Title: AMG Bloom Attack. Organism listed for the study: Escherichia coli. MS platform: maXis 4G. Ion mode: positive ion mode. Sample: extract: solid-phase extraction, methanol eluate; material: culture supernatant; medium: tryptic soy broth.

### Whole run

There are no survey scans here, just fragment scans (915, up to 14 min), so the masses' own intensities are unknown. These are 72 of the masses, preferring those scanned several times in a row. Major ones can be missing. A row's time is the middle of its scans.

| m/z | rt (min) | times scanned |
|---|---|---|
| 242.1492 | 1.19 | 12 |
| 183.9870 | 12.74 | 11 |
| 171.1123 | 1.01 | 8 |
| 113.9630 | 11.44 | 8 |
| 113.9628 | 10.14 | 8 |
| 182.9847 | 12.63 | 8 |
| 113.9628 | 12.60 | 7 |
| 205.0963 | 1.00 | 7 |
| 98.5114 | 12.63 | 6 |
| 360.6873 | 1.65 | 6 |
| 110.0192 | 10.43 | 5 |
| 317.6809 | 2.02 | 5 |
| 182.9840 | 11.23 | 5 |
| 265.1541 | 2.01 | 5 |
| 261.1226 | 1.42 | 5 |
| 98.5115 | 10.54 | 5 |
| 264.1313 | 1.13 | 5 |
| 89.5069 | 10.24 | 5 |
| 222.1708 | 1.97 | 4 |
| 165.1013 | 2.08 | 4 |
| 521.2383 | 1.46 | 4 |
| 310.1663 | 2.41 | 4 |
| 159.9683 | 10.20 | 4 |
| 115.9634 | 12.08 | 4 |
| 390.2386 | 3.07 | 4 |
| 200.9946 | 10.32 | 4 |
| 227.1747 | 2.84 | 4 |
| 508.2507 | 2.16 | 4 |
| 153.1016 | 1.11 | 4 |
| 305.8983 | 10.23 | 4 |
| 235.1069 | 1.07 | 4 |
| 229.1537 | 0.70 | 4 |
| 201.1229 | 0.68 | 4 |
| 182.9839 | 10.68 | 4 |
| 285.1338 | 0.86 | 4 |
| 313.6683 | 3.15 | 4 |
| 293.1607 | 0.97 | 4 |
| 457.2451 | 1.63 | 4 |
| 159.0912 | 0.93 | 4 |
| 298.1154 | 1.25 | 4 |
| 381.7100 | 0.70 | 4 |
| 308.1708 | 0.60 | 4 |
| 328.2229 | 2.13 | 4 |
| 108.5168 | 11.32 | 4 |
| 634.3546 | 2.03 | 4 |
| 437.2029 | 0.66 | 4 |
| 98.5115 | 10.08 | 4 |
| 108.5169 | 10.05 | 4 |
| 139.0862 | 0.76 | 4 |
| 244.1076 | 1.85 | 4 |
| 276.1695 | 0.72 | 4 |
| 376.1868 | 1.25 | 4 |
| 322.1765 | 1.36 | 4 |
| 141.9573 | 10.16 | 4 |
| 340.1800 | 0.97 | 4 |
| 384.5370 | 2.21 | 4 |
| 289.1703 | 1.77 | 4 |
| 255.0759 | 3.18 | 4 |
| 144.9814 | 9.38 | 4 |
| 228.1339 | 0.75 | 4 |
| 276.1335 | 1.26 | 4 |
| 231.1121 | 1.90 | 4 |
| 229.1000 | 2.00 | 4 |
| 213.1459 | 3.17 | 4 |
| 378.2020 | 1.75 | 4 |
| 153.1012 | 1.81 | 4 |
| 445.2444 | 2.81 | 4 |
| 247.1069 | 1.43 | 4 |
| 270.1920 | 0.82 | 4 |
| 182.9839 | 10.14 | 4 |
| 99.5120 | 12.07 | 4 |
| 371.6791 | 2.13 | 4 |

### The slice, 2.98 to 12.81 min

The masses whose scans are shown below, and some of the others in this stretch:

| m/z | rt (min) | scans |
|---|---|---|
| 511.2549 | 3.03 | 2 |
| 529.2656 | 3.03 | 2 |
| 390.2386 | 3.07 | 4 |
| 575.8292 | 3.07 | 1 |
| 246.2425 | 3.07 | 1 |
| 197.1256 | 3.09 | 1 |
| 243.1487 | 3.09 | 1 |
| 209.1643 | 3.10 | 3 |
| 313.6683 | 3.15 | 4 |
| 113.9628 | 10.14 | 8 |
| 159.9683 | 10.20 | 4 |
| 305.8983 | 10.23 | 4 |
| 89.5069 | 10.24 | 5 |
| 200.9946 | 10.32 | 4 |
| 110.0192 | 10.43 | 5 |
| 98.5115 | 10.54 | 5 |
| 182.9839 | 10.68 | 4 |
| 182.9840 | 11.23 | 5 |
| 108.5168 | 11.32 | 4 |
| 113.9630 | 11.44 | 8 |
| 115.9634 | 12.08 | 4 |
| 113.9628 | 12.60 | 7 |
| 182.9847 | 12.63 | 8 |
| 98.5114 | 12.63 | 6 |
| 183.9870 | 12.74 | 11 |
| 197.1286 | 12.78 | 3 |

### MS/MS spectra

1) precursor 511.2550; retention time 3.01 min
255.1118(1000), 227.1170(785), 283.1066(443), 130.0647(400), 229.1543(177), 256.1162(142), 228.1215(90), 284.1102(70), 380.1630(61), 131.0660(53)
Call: C27H35N4O6+; most likely C27H34N4O6 as [M+H]+. No structure assigned.
Peak formulas, by exact mass:
  m/z 130.0647 C9H8N+
  m/z 227.1170 C14H15N2O+
  m/z 229.1543 C11H21N2O3+
  m/z 255.1118 C15H15N2O2+
  m/z 283.1066 C16H15N2O3+
  m/z 380.1630 C26H22NO2+

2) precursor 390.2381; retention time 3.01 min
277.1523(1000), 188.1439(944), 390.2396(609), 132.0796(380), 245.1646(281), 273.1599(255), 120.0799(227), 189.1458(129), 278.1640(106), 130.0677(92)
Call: Ion formula probably C21H32N3O4+.
Peak formulas, by exact mass:
  m/z 120.0799 C8H10N+
  m/z 132.0796 C9H10N+
  m/z 188.1439 C13H18N+
  m/z 245.1646 C15H21N2O+
  m/z 273.1599 C16H21N2O2+
  m/z 277.1523 C15H21N2O3+
  m/z 278.1640 C18H20N3+
  m/z 390.2396 C21H32N3O4+ (precursor)

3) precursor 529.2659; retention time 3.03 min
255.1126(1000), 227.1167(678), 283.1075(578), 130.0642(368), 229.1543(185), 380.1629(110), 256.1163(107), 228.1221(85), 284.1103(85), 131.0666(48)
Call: Ion formula C27H37N4O7+; adduct and structure open. Another ion of the same compound would help confirm this.
Peak formulas, by exact mass:
  m/z 130.0642 C9H8N+
  m/z 227.1167 C14H15N2O+
  m/z 229.1543 C11H21N2O3+
  m/z 255.1126 C15H15N2O2+
  m/z 283.1075 C16H15N2O3+
  m/z 380.1629 C26H22NO2+

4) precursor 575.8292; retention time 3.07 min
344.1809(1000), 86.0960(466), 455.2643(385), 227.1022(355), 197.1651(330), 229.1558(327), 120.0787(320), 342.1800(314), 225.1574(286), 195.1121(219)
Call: Low-mass fragments fit 86.0960 C5H12N+. Often a marker: 86.0960 (leucine or isoleucine immonium); isomers are possible. No formula scored well. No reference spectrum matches.

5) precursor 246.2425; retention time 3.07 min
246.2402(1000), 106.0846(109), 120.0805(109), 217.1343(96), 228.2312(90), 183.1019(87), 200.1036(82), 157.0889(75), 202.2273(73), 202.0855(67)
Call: Ion formula probably C14H32NO2+.

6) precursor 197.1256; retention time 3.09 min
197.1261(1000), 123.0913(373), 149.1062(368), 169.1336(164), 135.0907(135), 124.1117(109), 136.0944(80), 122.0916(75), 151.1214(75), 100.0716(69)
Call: Neutral losses: C2H5NO2 to 122.0916. No formula scored well. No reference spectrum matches.

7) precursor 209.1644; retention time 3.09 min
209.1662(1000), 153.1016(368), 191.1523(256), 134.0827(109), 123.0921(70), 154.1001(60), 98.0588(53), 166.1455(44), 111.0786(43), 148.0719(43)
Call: C12H21N2O+; most likely C12H20N2O as [M+H]+. No structure assigned.
Peak formulas, by exact mass:
  m/z 98.0588 C5H8NO+
  m/z 111.0786 C7H11O+
  m/z 123.0921 C7H11N2+
  m/z 153.1016 C8H13N2O+
  m/z 191.1523 C12H19N2+
  m/z 209.1662 C12H21N2O+ (precursor)
Candidates for C12H20N2O [M+H]+, with the chance of each:
  [4-[butyl(methyl)amino]-6-methyl-3-pyridinyl]methanol, CCCCN(C)c1cc(C)ncc1CO 0.10
  Cc1cc(N(C)CC(C)C)c(CO)cn1 0.09
  not listed 0.81

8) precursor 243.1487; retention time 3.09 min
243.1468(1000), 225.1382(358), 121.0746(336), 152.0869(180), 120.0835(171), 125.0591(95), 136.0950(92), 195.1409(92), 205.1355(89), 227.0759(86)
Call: Ion formula probably C15H19N2O+.

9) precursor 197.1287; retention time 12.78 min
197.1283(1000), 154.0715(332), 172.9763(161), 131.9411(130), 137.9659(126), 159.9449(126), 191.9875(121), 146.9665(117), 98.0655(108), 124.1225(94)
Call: Ion formula probably C10H17N2O2+. A better scan would help confirm this.

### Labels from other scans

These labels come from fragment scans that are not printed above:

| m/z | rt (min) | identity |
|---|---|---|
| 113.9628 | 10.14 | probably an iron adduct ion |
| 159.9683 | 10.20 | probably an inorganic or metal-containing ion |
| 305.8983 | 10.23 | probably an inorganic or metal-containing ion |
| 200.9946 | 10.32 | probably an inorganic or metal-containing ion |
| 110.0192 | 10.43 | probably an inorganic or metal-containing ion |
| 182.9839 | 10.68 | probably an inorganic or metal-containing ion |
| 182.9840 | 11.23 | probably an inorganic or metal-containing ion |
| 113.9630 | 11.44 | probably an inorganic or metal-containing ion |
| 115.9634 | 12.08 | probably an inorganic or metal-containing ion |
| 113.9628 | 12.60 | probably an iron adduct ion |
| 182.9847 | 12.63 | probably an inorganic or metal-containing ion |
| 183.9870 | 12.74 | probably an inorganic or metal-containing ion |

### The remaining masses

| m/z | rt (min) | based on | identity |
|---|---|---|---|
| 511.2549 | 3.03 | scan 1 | probably C27H34N4O6 [M+H]+ |
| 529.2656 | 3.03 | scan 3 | probably C27H37N4O7+ |
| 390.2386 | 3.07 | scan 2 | tentatively C21H32N3O4+ |
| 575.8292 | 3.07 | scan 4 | no label |
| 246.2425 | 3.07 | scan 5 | tentatively C14H32NO2+ |
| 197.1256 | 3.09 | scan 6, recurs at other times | no label (perhaps background, or a peak's tail) |
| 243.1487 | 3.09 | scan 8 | tentatively C15H19N2O+ |
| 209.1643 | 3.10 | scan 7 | probably C12H20N2O [M+H]+ |
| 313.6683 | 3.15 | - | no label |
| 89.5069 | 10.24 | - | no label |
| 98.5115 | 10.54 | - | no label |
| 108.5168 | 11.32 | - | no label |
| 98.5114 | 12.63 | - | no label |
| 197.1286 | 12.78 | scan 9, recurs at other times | tentatively C10H17N2O2+ (perhaps background, or a peak's tail) |